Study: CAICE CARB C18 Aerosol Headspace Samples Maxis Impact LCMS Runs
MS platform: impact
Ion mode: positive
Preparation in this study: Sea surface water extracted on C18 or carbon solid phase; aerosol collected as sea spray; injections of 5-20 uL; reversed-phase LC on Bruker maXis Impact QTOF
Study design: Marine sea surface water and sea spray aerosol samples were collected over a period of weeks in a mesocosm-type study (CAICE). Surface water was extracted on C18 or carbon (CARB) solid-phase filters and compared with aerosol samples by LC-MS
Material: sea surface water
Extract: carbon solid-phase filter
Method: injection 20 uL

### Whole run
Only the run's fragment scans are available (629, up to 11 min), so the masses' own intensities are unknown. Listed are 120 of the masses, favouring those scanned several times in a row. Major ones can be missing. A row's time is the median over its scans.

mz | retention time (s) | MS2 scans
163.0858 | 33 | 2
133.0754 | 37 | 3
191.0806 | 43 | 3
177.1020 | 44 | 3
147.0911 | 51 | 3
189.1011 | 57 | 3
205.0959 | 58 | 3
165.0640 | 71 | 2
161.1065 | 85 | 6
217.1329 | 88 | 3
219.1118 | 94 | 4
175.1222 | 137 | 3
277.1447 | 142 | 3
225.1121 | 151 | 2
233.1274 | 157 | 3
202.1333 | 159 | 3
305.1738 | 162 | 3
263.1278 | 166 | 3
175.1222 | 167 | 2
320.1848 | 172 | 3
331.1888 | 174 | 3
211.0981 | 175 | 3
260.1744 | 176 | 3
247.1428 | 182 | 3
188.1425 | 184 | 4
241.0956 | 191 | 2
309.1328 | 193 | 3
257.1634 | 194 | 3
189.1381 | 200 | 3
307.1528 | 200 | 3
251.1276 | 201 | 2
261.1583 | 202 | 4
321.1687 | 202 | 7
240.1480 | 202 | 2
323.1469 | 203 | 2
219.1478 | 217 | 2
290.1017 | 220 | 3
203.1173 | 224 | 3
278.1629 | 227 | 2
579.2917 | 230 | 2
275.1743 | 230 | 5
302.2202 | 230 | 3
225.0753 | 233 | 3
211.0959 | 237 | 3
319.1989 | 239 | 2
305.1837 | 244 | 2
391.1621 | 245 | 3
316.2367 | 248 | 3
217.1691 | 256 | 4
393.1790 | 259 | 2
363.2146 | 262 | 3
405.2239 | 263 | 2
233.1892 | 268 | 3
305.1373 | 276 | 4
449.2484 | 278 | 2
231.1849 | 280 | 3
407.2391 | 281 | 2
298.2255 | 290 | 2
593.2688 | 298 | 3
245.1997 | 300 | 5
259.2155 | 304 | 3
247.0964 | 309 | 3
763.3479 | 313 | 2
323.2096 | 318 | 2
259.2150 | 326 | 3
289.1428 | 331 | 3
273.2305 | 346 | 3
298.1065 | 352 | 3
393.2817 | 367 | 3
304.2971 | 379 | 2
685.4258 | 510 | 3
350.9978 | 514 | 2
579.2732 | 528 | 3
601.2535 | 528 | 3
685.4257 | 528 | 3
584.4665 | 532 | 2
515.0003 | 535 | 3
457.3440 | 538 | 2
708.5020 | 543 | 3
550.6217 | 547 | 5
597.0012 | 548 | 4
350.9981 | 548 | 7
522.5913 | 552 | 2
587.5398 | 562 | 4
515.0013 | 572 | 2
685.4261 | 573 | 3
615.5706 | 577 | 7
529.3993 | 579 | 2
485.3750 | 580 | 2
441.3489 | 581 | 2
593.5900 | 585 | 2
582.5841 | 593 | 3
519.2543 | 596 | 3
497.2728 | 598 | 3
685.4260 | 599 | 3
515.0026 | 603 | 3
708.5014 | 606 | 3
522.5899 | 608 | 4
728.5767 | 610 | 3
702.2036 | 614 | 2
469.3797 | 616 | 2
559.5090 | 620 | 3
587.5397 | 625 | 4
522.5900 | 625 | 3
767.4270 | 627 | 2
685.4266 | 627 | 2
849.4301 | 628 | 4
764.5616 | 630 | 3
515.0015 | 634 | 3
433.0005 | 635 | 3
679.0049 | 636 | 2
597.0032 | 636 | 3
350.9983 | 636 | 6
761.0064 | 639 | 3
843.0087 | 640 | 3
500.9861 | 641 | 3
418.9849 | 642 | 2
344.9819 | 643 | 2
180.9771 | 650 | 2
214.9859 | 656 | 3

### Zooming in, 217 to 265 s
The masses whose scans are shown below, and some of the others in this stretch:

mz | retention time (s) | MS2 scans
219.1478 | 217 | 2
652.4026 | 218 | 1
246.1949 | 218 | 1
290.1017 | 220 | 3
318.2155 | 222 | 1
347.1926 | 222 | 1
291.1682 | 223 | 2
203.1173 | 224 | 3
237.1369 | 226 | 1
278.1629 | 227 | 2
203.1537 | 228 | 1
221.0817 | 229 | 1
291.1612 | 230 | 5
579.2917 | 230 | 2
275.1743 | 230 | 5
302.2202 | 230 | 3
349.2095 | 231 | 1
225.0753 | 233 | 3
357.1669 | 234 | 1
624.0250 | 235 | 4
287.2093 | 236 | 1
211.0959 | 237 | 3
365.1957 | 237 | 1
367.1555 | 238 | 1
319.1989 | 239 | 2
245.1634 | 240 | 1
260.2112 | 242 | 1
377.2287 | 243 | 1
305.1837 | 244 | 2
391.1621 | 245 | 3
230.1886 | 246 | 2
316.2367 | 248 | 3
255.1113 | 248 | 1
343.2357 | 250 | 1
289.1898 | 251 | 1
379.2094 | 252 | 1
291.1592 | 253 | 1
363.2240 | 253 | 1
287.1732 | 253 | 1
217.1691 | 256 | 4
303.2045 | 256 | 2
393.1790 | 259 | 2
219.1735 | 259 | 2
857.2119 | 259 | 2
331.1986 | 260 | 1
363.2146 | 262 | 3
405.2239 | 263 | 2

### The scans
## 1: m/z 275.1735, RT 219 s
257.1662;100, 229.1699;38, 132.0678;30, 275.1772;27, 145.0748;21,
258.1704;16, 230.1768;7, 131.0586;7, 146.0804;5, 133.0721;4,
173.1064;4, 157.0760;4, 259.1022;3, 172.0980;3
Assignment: [M+H]+ of C16H22N2O2, probably 9-(1H-benzimidazol-2-yl)nonanoic acid, O=C(O)CCCCCCCCc1nc2ccccc2[nH]1. (p = 0.71).
Ranked candidates for C16H22N2O2 [M+H]+: 9-(1H-benzimidazol-2-yl)nonanoic acid, O=C(O)CCCCCCCCc1nc2ccccc2[nH]1 0.71 | none of these 0.29
Annotated peaks: 275.1772: C16H23N2O2+ (precursor) | 257.1662: C16H21N2O+ (loss of H2O) | 229.1699: C15H21N2+ (loss of CH2O2) | 145.0748: C9H9N2+ (piece *CCc1nc2ccccc2[nH]1) | 131.0586: C8H7N2+ (piece *Cc1nc2ccccc2[nH]1)

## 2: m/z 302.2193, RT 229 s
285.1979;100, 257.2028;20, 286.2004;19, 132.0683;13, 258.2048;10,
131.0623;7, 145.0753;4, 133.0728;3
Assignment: C18H28N3O+; most likely C18H27N3O as [M+H]+. No structure assigned. This scan alone may not settle the call. (p = 0.87).
Ranked candidates for C18H27N3O [M+H]+: NC(=O)CCCCCCCCCCc1nc2ccccc2[nH]1 (in silico) 0.17 | none of these 0.83
Annotated peaks: 285.1979: C18H25N2O+ (loss of NH3) | 257.2028: C17H25N2+ (loss of CH3NO) | 145.0753: C9H9N2+ | 131.0623: C8H7N2+

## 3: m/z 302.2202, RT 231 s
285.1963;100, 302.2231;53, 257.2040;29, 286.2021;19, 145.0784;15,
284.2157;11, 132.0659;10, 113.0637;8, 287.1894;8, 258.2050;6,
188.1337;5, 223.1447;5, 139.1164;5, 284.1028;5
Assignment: C18H28N3O+; most likely C18H27N3O as [M+H]+. No structure assigned. This scan alone may not settle the call. (p = 0.87).
Ranked candidates for C18H27N3O [M+H]+: NC(=O)CCCCCCCCCCc1nc2ccccc2[nH]1 (in silico) 0.17 | none of these 0.83
Annotated peaks: 302.2231: C18H28N3O+ (precursor) | 285.1963: C18H25N2O+ (loss of NH3) | 257.2040: C17H25N2+ (loss of CH3NO)

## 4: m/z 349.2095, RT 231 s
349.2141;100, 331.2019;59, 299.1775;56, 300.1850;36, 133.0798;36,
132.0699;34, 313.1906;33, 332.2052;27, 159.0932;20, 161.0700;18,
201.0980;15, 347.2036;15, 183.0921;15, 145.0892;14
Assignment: Ion formula probably C19H29N2O4+. This scan alone may not settle the call. (p = 0.72).
Annotated peaks: 349.2141: C19H29N2O4+ (precursor) | 331.2019: C19H27N2O3+ (loss of H2O) | 313.1906: C19H25N2O2+ (loss of 2 H2O) | 299.1775: C18H23N2O2+ | 183.0921: C12H11N2+ | 161.0700: C9H9N2O+ | 159.0932: C10H11N2+

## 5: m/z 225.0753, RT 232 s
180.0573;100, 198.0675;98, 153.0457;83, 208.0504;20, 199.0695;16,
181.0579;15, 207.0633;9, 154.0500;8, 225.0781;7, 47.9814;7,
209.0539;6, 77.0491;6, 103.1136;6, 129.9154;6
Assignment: C12H9N4O+; most likely C12H8N4O as [M+H]+. No structure assigned. (p = 0.96).
Annotated peaks: 225.0781: C12H9N4O+ (precursor) | 198.0675: C11H8N3O+ (loss of HCN) | 180.0573: C11H6N3+ (loss of CH3NO)

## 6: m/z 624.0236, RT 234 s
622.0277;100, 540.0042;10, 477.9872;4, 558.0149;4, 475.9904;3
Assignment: Likely inorganic or metal-containing ion. This scan alone may not settle the call. (p = 0.71)

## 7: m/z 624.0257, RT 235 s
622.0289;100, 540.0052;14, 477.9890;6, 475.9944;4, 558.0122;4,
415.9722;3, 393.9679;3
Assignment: Likely inorganic or metal-containing ion. This scan alone may not settle the call. (p = 0.63)

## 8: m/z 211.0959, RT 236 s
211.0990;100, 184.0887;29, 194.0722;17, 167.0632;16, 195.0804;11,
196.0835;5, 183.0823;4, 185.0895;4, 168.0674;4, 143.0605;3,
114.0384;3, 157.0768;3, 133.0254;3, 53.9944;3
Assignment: C12H11N4+; most likely C12H10N4 as [M+H]+. No structure assigned. This scan alone may not settle the call. (p = 0.77).
Ranked candidates for C12H10N4 [M+H]+: 2,3-Phenazinediamine, Nc1cc2nc3ccccc3nc2cc1N 0.16 | phenazine-2,7-diamine, Nc1ccc2nc3cc(N)ccc3nc2c1 0.03 | CC1=C(C)C(C)=C(C#N)C(=C(C#N)C#N)N1 0.03 | none of these 0.78
Annotated peaks: 211.0990: C12H11N4+ (precursor) | 194.0722: C12H8N3+ (loss of NH3) | 184.0887: C11H10N3+ (loss of HCN) | 157.0768: C10H9N2+ (loss of C2H2N2) | 143.0605: C9H7N2+ (loss of C3H4N2)

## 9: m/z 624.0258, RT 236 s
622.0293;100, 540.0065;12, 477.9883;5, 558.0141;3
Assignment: Likely inorganic or metal-containing ion. This scan alone may not settle the call. (p = 0.57)

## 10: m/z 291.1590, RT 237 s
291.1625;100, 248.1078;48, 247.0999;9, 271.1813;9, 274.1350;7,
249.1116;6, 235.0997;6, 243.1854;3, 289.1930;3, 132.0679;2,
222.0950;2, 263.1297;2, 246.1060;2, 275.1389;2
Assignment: C18H19N4+; most likely C18H18N4 as [M+H]+. No structure assigned. (p = 0.74).
Ranked candidates for C18H18N4 [M+H]+: spiro[1,3-dihydroimidazo[4,5-b]phenazine-2,1'-cyclohexane], c1ccc2nc3cc4c(cc3nc2c1)NC1(CCCCC1)N4 0.23 | none of these 0.77
Annotated peaks: 291.1625: C18H19N4+ (precursor) | 274.1350: C18H16N3+ (loss of NH3) | 263.1297: C16H15N4+ (loss of C2H4) | 247.0999: C15H11N4+ (loss of C3H8) | 235.0997: C14H11N4+ (loss of C4H8)

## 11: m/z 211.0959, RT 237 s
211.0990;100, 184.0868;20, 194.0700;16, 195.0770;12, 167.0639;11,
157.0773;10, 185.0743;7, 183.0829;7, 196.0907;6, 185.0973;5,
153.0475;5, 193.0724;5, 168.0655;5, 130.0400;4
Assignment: C12H11N4+; most likely C12H10N4 as [M+H]+. No structure assigned.

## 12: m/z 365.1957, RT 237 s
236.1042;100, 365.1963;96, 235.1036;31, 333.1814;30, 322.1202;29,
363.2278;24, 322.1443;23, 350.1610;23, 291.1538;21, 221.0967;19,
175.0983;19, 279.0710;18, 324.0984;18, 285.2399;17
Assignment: Ion formula probably C21H25N4O2+. This scan alone may not settle the call. Some main peaks are unassigned, so the spectrum may be mixed.

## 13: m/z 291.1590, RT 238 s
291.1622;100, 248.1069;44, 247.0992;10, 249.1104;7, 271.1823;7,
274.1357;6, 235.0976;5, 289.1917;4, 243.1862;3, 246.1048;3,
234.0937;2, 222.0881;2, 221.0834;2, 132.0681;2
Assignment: C18H19N4+; most likely C18H18N4 as [M+H]+. No structure assigned. (p = 0.74).
Ranked candidates for C18H18N4 [M+H]+: spiro[1,3-dihydroimidazo[4,5-b]phenazine-2,1'-cyclohexane], c1ccc2nc3cc4c(cc3nc2c1)NC1(CCCCC1)N4 0.23 | none of these 0.77
Annotated peaks: 291.1622: C18H19N4+ (precursor) | 274.1357: C18H16N3+ (loss of NH3) | 247.0992: C15H11N4+ (loss of C3H8) | 246.1048: C16H12N3+ (loss of C2H7N) | 235.0976: C14H11N4+ (loss of C4H8) | 221.0834: C13H9N4+ (loss of C5H10)

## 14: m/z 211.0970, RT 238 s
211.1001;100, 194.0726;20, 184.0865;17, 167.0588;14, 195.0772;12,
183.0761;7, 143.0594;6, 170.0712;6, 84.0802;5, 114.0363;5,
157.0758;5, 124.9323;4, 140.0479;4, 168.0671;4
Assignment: [M+H]+ of C12H10N4; a weak lead is 2,3-Phenazinediamine, Nc1cc2nc3ccccc3nc2cc1N or something close to it. (p = 0.54).
Ranked candidates for C12H10N4 [M+H]+: 2,3-Phenazinediamine, Nc1cc2nc3ccccc3nc2cc1N 0.45 | phenazine-2,8-diamine, Nc1ccc2nc3ccc(N)cc3nc2c1 0.05 | phenazine-2,7-diamine, Nc1ccc2nc3cc(N)ccc3nc2c1 0.05 | phenazine-1,3-diamine, Nc1cc(N)c2nc3ccccc3nc2c1 0.03 | none of these 0.42
Annotated peaks: 211.1001: C12H11N4+ (precursor) | 194.0726: C12H8N3+ (loss of NH3) | 184.0865: C11H10N3+ (loss of HCN) | 170.0712: C10H8N3+ (loss of C2H3N) | 167.0588: C11H7N2+ (loss of CH4N2) | 157.0758: C10H9N2+ (loss of C2H2N2) | 143.0594: C9H7N2+ (loss of C3H4N2) | 140.0479: C10H6N+ (loss of C2H5N3)

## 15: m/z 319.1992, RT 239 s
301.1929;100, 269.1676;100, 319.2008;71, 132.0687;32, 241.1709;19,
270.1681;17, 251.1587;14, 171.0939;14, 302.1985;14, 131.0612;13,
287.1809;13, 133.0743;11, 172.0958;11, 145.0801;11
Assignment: Ion formula probably C18H27N2O3+. This scan alone may not settle the call. (p = 0.76).
Annotated peaks: 319.2008: C18H27N2O3+ (precursor) | 301.1929: C18H25N2O2+ (loss of H2O) | 269.1676: C17H21N2O+ | 241.1709: C16H21N2+ (loss of C2H6O3) | 172.0958: C8H14NO3+ | 131.0612: C8H7N2+

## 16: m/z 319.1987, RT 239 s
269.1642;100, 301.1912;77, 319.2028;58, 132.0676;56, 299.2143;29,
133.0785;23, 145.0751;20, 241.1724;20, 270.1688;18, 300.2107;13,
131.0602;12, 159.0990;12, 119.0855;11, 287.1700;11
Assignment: Ion formula probably C18H27N2O3+. This scan alone may not settle the call. (p = 0.69).
Annotated peaks: 319.2028: C18H27N2O3+ (precursor) | 301.1912: C18H25N2O2+ (loss of H2O) | 269.1642: C17H21N2O+ | 241.1724: C16H21N2+ (loss of C2H6O3) | 145.0751: C9H9N2+ | 131.0602: C8H7N2+ | 119.0855: C9H11+

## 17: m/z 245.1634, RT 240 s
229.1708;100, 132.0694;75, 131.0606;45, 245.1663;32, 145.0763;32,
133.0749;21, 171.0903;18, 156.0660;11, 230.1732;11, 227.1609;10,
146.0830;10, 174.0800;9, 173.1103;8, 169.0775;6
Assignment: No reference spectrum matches. Formula candidates: C15H21N2O+, score 0.76. If right, neutral C15H20N2O, [M+H]+. Under C15H21N2O+: peaks explained: 171.0903 C11H11N2+, 145.0763 C9H9N2+, 131.0606 C8H7N2+.

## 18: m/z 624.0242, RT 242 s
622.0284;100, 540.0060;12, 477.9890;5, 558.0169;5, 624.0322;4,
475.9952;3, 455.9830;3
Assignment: Likely inorganic or metal-containing ion. This scan alone may not settle the call. (p = 0.59)

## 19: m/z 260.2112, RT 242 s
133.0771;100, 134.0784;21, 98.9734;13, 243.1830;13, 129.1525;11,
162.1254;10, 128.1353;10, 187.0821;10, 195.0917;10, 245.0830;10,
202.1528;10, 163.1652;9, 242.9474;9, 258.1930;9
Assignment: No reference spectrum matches. Formula candidates: C16H26N3+, score 0.41.

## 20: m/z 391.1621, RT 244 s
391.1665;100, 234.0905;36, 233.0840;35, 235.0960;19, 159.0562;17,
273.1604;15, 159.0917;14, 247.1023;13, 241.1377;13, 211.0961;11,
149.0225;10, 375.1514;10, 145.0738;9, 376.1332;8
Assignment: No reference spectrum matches. Formula candidates: C15H27N4O6S+, score 0.33; C18H23N4O6+, score 0.09.

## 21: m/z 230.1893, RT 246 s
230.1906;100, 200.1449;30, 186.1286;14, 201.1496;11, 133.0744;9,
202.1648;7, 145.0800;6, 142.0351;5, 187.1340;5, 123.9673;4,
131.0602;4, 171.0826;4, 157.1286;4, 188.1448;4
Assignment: Ion formula probably C16H24N+.

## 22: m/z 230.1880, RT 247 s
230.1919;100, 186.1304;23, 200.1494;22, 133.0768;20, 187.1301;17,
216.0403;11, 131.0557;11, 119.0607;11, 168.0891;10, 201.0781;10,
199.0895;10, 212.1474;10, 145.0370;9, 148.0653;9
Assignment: Ion formula probably C16H24N+. This scan alone may not settle the call. Some main peaks are unassigned, so the spectrum may be mixed.

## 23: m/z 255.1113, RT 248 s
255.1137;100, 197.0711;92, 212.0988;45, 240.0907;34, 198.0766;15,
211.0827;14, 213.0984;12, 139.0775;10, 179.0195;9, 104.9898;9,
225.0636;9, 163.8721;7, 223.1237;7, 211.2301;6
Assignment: C15H15N2O2+; most likely C15H14N2O2 as [M+H]+. No structure assigned. (p = 0.75).
Ranked candidates for C15H14N2O2 [M+H]+: Dehydrocrenatidine, C=Cc1ncc(OC)c2c1[nH]c1c(OC)cccc12 0.17 | 4,7-dimethoxy-1-vinyl-9H-beta-carboline, C=Cc1ncc(OC)c2c1[nH]c1cc(OC)ccc12 0.04 | none of these 0.79
Annotated peaks: 255.1137: C15H15N2O2+ (precursor) | 225.0636: C13H9N2O2+ (loss of C2H6) | 197.0711: C12H9N2O+ (loss of C3H6O)

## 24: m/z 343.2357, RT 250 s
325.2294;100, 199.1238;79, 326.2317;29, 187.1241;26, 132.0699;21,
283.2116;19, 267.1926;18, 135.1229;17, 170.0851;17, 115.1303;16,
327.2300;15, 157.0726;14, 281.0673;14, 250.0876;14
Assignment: Ion formula probably C21H31N2O2+. Some main peaks are unassigned, so the spectrum may be mixed.

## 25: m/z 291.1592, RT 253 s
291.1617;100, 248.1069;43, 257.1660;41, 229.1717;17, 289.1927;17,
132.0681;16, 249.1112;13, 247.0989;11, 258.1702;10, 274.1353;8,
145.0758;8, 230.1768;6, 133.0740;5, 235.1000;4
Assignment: Ion formula probably C18H19N4+.

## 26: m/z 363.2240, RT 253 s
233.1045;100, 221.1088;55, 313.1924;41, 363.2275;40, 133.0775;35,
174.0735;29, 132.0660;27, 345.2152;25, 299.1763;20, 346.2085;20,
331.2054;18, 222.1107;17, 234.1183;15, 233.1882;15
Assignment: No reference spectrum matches. No formula scored well. Losses from the precursor: H2O to 345.2152.

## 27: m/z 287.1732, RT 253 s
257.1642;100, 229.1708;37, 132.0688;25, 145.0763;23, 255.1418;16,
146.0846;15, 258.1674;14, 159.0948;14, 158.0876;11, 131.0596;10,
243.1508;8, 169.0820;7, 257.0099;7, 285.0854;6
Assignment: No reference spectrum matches. Formula candidates: C17H23N2O2+, score 0.52. If right, neutral C17H22N2O2, [M+H]+. Under C17H23N2O2+: assigned product ions: 257.1642 C16H21N2O+, 243.1508 C15H19N2O+, 229.1708 C15H21N2+, 145.0763 C9H9N2+, 131.0596 C8H7N2+. Losses from the precursor: CH2O to 257.1642.

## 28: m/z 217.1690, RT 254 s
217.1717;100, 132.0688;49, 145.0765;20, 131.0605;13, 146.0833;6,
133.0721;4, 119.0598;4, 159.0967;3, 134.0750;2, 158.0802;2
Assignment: [M+H]+ of C14H20N2, probably 2-heptyl-1H-benzimidazole, CCCCCCCc1nc2ccccc2[nH]1. (p = 0.70). Likely class: Benzimidazoles.
Ranked candidates for C14H20N2 [M+H]+: 2-heptyl-1H-benzimidazole, CCCCCCCc1nc2ccccc2[nH]1 0.70 | none of these 0.30
Annotated peaks: 217.1717: C14H21N2+ (precursor) | 145.0765: C9H9N2+ (piece *CCc1nc2ccccc2[nH]1) | 131.0605: C8H7N2+ (piece *Cc1nc2ccccc2[nH]1) | 119.0598: C7H7N2+ (piece *c1nc2ccccc2[nH]1)

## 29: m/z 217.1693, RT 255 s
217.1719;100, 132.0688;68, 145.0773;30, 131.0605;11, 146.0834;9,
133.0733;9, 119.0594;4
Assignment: [M+H]+ of C14H20N2, probably 2-heptyl-1H-benzimidazole, CCCCCCCc1nc2ccccc2[nH]1. (p = 0.71).
Ranked candidates for C14H20N2 [M+H]+: 2-heptyl-1H-benzimidazole, CCCCCCCc1nc2ccccc2[nH]1 0.71 | none of these 0.29
Annotated peaks: 217.1719: C14H21N2+ (precursor) | 145.0773: C9H9N2+ (piece *CCc1nc2ccccc2[nH]1) | 131.0605: C8H7N2+ (piece *Cc1nc2ccccc2[nH]1) | 119.0594: C7H7N2+ (piece *c1nc2ccccc2[nH]1)

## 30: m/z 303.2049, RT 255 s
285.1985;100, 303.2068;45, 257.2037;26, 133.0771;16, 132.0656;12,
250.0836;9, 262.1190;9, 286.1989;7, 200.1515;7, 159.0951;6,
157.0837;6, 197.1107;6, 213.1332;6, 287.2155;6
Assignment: Ion formula probably C18H27N2O2+. (p = 0.59).
Annotated peaks: 303.2068: C18H27N2O2+ (precursor) | 285.1985: C18H25N2O+ (loss of H2O) | 257.2037: C17H25N2+ (loss of CH2O2) | 133.0771: C8H9N2+

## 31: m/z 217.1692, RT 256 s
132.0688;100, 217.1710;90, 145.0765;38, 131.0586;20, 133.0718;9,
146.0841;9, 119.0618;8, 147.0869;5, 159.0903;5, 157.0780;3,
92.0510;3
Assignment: Tentatively 2-heptyl-1H-benzimidazole, CCCCCCCc1nc2ccccc2[nH]1 (C14H20N2, [M+H]+). (p = 0.70). Likely class: Benzimidazoles.
Ranked candidates for C14H20N2 [M+H]+: 2-heptyl-1H-benzimidazole, CCCCCCCc1nc2ccccc2[nH]1 0.70 | none of these 0.30
Annotated peaks: 217.1710: C14H21N2+ (precursor) | 159.0903: C10H11N2+ (loss of C4H10) | 145.0765: C9H9N2+ (loss of C5H12) | 131.0586: C8H7N2+ (loss of C6H14) | 119.0618: C7H7N2+ (loss of C7H14)

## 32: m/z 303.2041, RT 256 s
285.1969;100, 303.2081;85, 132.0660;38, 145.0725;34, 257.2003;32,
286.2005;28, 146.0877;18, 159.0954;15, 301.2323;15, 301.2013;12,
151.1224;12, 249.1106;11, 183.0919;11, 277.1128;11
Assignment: Ion formula probably C18H27N2O2+.

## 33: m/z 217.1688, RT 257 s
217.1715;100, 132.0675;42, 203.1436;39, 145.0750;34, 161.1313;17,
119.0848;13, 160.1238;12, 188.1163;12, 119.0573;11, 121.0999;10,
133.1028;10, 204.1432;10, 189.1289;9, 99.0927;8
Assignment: Ion formula C14H21N2+; adduct and structure open. This scan alone may not settle the call.

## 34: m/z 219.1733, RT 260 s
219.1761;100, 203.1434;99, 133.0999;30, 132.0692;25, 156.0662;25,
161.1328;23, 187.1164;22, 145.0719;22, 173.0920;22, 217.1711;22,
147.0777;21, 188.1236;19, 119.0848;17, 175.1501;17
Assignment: Ion formula C15H23O+; adduct and structure open.

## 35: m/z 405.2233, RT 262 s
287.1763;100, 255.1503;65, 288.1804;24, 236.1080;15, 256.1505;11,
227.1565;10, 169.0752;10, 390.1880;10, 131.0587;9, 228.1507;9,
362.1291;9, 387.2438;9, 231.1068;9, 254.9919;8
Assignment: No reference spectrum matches. No formula scored well.

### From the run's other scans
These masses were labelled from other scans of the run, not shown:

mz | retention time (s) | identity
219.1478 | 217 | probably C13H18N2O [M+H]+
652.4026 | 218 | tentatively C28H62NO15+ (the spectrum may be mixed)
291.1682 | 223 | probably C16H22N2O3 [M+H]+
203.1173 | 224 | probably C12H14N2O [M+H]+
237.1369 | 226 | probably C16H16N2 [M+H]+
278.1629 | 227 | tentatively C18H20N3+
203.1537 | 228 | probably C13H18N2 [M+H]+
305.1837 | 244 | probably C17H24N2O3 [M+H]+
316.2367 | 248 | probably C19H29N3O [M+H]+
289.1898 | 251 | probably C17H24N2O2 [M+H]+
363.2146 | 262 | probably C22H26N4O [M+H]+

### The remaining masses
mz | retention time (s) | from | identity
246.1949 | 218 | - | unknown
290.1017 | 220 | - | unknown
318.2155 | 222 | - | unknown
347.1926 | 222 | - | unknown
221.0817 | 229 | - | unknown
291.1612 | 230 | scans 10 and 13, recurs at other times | probably C18H18N4 [M+H]+ (perhaps background, or a peak's tail)
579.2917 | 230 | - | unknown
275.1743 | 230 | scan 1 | likely 9-(1H-benzimidazol-2-yl)nonanoic acid, C16H22N2O2 [M+H]+
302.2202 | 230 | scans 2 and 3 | probably C18H27N3O [M+H]+
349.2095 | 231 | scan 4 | tentatively C19H29N2O4+
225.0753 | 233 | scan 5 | probably C12H8N4O [M+H]+
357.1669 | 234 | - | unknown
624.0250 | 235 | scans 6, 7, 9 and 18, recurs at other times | probably an inorganic or metal-containing ion (perhaps background, or a peak's tail)
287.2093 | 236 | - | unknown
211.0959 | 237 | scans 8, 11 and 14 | tentatively 2,3-Phenazinediamine or an isomer, C12H10N4 [M+H]+
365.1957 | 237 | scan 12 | tentatively C21H25N4O2+ (the spectrum may be mixed)
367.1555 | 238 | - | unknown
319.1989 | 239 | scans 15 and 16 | tentatively C18H27N2O3+
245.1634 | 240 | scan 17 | unknown
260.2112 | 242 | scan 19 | unknown
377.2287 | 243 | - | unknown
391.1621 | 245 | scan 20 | unknown
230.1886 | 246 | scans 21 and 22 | tentatively C16H24N+
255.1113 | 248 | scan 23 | probably C15H14N2O2 [M+H]+
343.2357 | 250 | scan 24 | tentatively C21H31N2O2+ (the spectrum may be mixed)
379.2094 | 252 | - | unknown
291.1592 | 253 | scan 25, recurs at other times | tentatively C18H19N4+ (perhaps background, or a peak's tail)
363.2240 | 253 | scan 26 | unknown
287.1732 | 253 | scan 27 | unknown
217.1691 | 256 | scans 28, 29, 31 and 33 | likely 2-heptyl-1H-benzimidazole, C14H20N2 [M+H]+
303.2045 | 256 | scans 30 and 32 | tentatively C18H27N2O2+
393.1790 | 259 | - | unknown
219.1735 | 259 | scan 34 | probably C15H23O+
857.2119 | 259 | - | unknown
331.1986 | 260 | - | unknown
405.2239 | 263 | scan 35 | unknown